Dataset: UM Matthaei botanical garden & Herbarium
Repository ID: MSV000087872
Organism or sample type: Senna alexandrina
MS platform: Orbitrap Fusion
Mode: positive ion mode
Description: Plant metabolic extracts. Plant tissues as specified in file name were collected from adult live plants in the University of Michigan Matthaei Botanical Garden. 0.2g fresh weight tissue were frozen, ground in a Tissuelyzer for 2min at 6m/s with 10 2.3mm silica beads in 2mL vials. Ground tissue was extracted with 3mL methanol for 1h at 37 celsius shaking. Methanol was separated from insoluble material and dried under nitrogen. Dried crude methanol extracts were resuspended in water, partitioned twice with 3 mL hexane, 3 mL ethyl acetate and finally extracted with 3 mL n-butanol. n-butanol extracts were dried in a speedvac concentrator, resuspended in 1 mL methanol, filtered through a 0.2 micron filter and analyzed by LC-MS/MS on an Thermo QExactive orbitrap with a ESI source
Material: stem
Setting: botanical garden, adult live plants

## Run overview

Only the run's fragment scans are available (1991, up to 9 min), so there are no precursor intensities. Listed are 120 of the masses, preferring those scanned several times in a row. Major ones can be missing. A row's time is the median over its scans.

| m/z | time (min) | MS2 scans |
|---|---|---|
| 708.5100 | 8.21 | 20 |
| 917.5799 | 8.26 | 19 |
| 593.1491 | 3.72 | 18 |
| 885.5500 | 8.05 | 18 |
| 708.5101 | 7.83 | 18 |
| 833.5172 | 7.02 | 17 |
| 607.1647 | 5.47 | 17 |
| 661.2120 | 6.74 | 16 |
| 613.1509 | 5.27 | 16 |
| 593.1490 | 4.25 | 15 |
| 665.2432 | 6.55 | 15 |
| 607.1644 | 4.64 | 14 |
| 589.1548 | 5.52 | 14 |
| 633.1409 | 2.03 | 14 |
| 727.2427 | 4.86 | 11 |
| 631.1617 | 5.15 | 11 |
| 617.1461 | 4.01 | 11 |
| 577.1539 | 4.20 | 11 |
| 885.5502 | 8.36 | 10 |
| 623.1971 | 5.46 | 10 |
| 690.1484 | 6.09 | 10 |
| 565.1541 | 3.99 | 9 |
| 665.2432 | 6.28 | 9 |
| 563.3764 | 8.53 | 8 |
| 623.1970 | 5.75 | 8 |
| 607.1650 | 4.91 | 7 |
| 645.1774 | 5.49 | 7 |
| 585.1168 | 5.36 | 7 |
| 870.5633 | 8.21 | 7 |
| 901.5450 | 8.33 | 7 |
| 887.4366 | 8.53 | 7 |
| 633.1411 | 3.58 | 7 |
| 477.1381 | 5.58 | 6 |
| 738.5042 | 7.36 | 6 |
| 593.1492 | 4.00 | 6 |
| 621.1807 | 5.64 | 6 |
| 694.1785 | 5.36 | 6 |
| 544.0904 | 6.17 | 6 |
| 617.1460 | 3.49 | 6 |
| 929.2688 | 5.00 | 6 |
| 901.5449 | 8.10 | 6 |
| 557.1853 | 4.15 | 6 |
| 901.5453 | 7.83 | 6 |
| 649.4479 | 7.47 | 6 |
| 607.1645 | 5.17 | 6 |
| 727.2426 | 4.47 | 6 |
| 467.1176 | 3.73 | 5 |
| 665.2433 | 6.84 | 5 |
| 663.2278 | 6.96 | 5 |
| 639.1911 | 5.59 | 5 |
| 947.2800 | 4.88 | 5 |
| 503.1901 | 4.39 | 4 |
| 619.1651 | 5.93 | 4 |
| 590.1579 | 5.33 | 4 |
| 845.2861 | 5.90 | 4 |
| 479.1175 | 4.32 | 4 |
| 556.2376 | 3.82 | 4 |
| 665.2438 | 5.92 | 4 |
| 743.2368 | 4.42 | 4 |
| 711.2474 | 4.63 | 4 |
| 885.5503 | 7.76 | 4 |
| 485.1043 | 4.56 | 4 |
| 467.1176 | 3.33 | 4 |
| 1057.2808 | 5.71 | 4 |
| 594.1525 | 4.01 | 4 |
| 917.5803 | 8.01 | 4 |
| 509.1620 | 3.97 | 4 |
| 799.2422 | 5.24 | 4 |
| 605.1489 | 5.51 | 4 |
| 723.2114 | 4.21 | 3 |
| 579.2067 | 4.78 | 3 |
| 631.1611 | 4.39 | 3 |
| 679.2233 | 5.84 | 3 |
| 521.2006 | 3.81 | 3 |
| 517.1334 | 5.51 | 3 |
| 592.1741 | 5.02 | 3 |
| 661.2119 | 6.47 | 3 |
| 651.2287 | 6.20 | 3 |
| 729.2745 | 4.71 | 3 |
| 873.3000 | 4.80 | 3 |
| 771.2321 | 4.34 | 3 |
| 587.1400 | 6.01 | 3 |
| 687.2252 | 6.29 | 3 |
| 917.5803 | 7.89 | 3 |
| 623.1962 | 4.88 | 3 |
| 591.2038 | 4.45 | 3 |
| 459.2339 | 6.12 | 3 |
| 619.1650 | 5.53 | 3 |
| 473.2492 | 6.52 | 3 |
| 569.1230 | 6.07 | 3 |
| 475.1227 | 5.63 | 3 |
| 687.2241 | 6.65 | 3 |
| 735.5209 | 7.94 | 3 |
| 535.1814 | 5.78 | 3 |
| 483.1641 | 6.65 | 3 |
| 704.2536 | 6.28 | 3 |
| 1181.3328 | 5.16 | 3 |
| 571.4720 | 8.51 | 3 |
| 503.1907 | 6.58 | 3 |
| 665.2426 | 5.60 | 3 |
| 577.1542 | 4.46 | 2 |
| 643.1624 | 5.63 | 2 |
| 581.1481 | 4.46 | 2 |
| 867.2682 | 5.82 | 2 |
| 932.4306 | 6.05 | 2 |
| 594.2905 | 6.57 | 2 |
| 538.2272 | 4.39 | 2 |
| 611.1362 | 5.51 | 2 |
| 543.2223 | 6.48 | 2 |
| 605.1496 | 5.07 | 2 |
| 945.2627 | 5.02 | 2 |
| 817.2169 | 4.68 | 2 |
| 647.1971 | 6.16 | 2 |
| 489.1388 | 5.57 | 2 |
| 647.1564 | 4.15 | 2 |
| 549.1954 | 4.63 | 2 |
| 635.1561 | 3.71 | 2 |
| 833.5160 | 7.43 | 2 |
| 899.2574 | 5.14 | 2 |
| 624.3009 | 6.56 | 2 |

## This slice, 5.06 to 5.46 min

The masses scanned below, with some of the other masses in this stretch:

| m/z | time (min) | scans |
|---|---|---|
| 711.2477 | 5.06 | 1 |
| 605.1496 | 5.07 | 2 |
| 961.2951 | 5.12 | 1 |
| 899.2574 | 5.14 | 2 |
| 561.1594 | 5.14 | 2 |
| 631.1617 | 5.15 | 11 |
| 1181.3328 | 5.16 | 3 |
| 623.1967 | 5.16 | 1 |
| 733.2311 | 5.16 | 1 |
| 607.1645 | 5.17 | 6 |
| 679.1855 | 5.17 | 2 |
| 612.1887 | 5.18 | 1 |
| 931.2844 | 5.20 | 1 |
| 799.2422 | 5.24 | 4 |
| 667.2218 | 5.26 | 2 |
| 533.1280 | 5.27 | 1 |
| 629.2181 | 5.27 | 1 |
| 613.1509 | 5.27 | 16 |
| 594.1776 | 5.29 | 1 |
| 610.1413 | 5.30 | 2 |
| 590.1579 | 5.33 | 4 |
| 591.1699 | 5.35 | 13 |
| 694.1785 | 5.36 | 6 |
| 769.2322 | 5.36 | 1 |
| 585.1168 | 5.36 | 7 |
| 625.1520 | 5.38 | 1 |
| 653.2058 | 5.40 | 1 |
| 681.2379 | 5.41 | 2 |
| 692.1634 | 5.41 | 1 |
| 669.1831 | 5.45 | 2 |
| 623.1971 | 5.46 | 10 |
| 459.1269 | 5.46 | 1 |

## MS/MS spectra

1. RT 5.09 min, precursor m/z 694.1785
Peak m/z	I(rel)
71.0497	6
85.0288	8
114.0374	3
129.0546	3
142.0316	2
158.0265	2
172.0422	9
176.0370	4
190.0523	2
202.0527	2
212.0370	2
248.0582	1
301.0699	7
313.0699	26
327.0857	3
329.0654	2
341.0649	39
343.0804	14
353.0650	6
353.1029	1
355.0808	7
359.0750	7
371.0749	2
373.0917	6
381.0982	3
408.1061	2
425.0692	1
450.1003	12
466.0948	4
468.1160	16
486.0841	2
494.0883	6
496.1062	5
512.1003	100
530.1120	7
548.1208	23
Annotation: Ion C31H36NO15S+, likely [M+H]+ of C31H35NO15S; structure open. Estimated probability 0.77.
Assigned peaks:
  71.0497 C4H7O+
  85.0288 C4H5O2+
  172.0422 C7H10NO2S+
  176.0370 C6H10NO3S+
  341.0649 C18H13O7+
  353.0650 C19H13O7+
  355.0808 C19H15O7+
  359.0750 C22H15O3S+
  373.0917 C19H17O8+
  450.1003 C24H20NO6S+
  466.0948 C24H20NO7S+
  496.1062 C25H22NO8S+ (loss of C6H14O7)
  512.1003 C25H22NO9S+ (loss of C6H14O6)
  530.1120 C25H24NO10S+ (loss of C6H12O5)
  548.1208 C28H22NO11+

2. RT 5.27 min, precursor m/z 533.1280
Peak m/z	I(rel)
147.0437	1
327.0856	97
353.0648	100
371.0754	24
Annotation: Ion formula C25H25O13+; adduct and structure open.

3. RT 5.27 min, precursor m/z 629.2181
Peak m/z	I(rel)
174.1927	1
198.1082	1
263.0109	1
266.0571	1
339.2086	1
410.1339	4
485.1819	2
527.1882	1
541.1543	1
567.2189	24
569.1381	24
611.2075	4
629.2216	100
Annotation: Best formula C26H31F3N6O9 as [M+H]+; not identified further.
Assigned peaks:
  485.1819 C16H27F2N6O9+ (loss of C10H5F)
  567.2189 C25H30F3N6O6+ (loss of CH2O3)
  569.1381 C23H22F3N5O9+•
  611.2075 C26H30F3N6O8+ (loss of H2O)
  629.2216 precursor

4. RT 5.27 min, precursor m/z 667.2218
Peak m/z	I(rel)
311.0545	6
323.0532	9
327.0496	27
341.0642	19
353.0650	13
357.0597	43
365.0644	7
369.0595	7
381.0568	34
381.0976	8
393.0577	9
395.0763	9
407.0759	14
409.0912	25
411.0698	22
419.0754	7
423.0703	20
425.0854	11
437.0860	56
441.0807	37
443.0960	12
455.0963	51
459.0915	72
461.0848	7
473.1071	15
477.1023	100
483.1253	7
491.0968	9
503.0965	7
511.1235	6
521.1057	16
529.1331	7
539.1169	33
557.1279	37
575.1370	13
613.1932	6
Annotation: Tentative composition C31H39O16+. Another ion of the same compound would help confirm this. Some main peaks are unassigned, so the spectrum may be mixed.

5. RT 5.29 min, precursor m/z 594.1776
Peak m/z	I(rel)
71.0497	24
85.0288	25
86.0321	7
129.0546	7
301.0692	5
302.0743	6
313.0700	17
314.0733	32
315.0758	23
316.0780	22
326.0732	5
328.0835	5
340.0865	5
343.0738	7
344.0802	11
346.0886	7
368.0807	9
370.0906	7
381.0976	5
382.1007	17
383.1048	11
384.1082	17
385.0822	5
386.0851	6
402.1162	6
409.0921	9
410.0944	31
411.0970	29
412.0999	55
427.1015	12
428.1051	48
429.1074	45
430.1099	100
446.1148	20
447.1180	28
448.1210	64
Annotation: Neutral losses: C6H10O4 to 448.1210. Fragments with one fitting formula: 129.0546 C6H9O3+, 85.0288 C4H5O2+, 71.0497 C4H7O+. No formula scored well. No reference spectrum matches.

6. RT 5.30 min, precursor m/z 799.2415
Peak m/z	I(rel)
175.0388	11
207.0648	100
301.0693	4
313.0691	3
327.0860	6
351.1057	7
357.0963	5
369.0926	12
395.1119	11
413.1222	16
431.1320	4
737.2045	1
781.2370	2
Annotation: Ion C39H43O18+, likely [M+H]+ of C39H42O18; structure open. Estimated probability 0.99. Class: Flavonoids.
Assigned peaks:
  175.0388 C10H7O3+
  207.0648 C11H11O4+
  327.0860 C18H15O6+
  357.0963 C19H17O7+
  395.1119 C22H19O7+
Structure candidates for C39H42O18 [M+H]+, most likely first:
  COc1cc(-c2cc(=O)c3c(O)c(C4CC(O)C(O)C(C)O4)c(OC4OC(COC(=O)C=Cc5cc(OC)c(O)c(OC)c5)C(O)C(O)C4O)cc3o2)ccc1O (in silico) 0.12
  something else 0.88

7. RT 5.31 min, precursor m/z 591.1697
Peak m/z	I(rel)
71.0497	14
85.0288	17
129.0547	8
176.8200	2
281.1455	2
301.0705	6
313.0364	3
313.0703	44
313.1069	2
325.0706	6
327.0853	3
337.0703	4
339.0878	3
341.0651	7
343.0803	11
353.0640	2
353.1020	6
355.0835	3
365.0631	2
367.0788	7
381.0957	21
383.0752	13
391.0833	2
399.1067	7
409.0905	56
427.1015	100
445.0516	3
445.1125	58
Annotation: Ion C28H31O14+, likely [M+H]+ of C28H30O14; structure open. Estimated probability 0.93. Class: Flavonoids.
Assigned peaks:
  71.0497 C4H7O+
  85.0288 C4H5O2+
  129.0547 C6H9O3+
  301.0705 C16H13O6+
  313.0703 C17H13O6+
  325.0706 C18H13O6+
  341.0651 C18H13O7+
  353.1020 C20H17O6+
  399.1067 C21H19O8+ (loss of C7H12O6)
  427.1015 C22H19O9+ (loss of C6H12O5)
  445.1125 C22H21O10+ (loss of C6H10O4)
Structure candidates for C28H30O14 [M+H]+, most likely first:
  COc1cc(-c2cc(=O)c3c(O)c(C4OC(C)C(O)C(=O)C4OC4OC(C)C(O)C(O)C4O)c(O)cc3o2)ccc1O (in silico) 0.12
  something else 0.88

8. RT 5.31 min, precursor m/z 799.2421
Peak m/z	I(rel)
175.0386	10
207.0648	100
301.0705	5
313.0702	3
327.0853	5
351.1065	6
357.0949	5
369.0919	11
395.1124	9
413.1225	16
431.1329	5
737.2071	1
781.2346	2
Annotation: Ion C39H43O18+, likely [M+H]+ of C39H42O18; structure open. Estimated probability 0.99. Class: Flavonoids.
Assigned peaks:
  175.0386 C10H7O3+
  207.0648 C11H11O4+
  301.0705 C16H13O6+
  395.1124 C22H19O7+
  413.1225 C22H21O8+
  431.1329 C22H23O9+
Structure candidates for C39H42O18 [M+H]+, most likely first:
  COc1cc(-c2cc(=O)c3c(O)c(C4CC(O)C(O)C(C)O4)c(OC4OC(COC(=O)C=Cc5cc(OC)c(O)c(OC)c5)C(O)C(O)C4O)cc3o2)ccc1O (in silico) 0.12
  something else 0.88

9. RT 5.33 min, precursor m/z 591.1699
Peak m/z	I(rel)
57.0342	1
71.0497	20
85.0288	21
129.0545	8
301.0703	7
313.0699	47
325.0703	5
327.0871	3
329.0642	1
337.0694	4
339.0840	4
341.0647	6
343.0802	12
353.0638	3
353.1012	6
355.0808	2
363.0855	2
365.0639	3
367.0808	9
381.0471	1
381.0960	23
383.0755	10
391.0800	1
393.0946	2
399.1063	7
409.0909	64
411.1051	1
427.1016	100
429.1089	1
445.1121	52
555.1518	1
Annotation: Ion C28H31O14+, likely [M+H]+ of C28H30O14; structure open. Estimated probability 0.93. Class: Flavonoids.
Assigned peaks:
  71.0497 C4H7O+
  85.0288 C4H5O2+
  129.0545 C6H9O3+
  301.0703 C16H13O6+
  325.0703 C18H13O6+
  367.0808 C20H15O7+
  383.0755 C20H15O8+
  427.1016 C22H19O9+ (loss of C6H12O5)
  445.1121 C22H21O10+ (loss of C6H10O4)
Structure candidates for C28H30O14 [M+H]+, most likely first:
  COc1cc(-c2cc(=O)c3c(O)c(C4OC(C)C(O)C(=O)C4OC4OC(C)C(O)C(O)C4O)c(O)cc3o2)ccc1O (in silico) 0.12
  something else 0.88

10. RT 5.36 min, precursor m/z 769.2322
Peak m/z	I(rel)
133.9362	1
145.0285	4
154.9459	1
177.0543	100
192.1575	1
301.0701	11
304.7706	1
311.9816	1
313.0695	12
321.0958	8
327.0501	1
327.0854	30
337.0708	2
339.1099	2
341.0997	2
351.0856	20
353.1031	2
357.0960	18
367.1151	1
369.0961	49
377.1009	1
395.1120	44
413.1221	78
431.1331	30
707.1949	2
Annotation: Ion C38H41O17+, likely [M+H]+ of C38H40O17; structure open. Estimated probability 0.99. Class: Flavonoids.
Assigned peaks:
  145.0285 C9H5O2+
  177.0543 C10H9O3+
  301.0701 C16H13O6+
  351.0856 C20H15O6+
  395.1120 C22H19O7+
  431.1331 C22H23O9+

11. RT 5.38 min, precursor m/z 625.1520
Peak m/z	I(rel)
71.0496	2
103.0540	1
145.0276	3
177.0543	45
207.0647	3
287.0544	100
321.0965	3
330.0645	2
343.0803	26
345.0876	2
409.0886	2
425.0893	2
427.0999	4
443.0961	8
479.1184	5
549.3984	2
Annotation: Tentatively COc1cc(C=CC(=O)OCC2OC(Oc3cc(O)c4c(=O)cc(-c5ccc(O)c(O)c5)oc4c3)C(O)C(O)C2O)ccc1O or a related isomer (C31H28O14, [M+H]+). Estimated probability 0.52. Class: Flavonoids.
Assigned peaks:
  177.0543 C10H9O3+
  287.0544 C15H11O6+
  479.1184 C22H23O12+ (loss of C9H6O2)

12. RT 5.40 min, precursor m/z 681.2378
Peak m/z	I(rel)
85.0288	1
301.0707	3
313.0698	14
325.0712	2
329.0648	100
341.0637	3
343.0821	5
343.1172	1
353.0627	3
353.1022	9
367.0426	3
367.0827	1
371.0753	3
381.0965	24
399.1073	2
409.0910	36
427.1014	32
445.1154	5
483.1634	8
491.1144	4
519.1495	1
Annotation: Ion C32H41O16+, likely [M+H]+ of C32H40O16; structure open.

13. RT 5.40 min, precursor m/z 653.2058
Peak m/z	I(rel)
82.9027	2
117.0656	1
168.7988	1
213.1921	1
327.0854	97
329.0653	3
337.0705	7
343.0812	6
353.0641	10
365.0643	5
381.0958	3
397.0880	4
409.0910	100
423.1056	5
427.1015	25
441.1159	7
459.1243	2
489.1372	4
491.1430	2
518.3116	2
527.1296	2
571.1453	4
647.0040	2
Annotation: Ion C30H37O16+, likely [M+H]+ of C30H36O16; structure open.

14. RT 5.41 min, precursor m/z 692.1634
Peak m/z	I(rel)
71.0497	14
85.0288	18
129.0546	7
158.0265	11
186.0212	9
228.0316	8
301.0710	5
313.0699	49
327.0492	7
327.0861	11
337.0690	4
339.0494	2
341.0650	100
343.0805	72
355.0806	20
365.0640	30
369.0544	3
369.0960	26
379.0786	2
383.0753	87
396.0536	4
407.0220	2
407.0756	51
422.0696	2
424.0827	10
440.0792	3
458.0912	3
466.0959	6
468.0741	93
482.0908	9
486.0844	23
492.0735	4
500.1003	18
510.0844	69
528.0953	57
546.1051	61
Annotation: Fragments with one fitting formula: 129.0546 C6H9O3+, 85.0288 C4H5O2+. No formula scored well. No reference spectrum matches.

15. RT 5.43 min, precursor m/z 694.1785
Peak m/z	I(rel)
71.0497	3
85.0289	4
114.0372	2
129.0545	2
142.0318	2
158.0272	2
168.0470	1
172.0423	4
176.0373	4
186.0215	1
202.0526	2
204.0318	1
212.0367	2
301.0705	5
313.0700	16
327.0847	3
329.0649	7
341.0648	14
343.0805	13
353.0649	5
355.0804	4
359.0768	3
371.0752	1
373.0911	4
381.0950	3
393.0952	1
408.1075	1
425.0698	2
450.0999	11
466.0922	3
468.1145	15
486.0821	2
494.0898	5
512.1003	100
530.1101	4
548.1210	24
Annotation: Ion C31H36NO15S+, likely [M+H]+ of C31H35NO15S; structure open. Estimated probability 0.77.
Assigned peaks:
  85.0289 C4H5O2+
  172.0423 C7H10NO2S+
  301.0705 C16H13O6+
  313.0700 C17H13O6+
  353.0649 C19H13O7+
  450.0999 C24H20NO6S+
  468.1145 C20H22NO12+
  512.1003 C25H22NO9S+ (loss of C6H14O6)
  530.1101 C28H20NO10+
  548.1210 C25H26NO11S+ (loss of C6H10O4)

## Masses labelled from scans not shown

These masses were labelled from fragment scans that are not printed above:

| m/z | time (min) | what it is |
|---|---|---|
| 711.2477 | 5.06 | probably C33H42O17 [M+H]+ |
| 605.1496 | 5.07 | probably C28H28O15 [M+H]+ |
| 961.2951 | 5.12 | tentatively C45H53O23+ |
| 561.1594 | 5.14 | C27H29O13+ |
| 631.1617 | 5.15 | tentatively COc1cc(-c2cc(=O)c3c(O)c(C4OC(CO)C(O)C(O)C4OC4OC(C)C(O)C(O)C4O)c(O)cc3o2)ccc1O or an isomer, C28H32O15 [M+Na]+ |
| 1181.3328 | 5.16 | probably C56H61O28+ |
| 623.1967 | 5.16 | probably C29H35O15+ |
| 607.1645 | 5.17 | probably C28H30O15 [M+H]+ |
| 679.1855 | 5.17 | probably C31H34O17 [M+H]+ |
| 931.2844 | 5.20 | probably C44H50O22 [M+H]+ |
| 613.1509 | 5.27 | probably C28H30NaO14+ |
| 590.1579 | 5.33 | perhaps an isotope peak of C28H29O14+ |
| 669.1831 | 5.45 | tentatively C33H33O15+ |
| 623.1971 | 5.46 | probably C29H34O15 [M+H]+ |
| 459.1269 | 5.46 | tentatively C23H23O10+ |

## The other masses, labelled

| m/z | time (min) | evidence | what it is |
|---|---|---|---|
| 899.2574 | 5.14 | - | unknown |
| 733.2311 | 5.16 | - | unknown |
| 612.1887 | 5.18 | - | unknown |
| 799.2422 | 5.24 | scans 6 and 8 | probably C39H42O18 [M+H]+ |
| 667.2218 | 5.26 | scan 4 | tentatively C31H39O16+ (the spectrum may be mixed) |
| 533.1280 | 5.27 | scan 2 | probably C25H25O13+ |
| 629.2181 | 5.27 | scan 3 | probably C26H31F3N6O9 [M+H]+ |
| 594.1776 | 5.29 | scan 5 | unknown |
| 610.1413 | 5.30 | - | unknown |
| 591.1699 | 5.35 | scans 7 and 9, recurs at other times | probably C28H30O14 [M+H]+ (perhaps background, or a peak's tail) |
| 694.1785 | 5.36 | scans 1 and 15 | probably C31H35NO15S [M+H]+ |
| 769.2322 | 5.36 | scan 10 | probably C38H40O17 [M+H]+ |
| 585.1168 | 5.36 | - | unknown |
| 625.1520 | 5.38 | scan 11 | tentatively COc1cc(C=CC(=O)OCC2OC(Oc3cc(O)c4c(=O)cc(-c5ccc(O)c(O)c5)oc4c3)C(O)C(O)C2O)ccc1O or an isomer, C31H28O14 [M+H]+ |
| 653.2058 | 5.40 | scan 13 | probably C30H36O16 [M+H]+ |
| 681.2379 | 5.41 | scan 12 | probably C32H40O16 [M+H]+ |
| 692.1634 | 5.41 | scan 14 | unknown |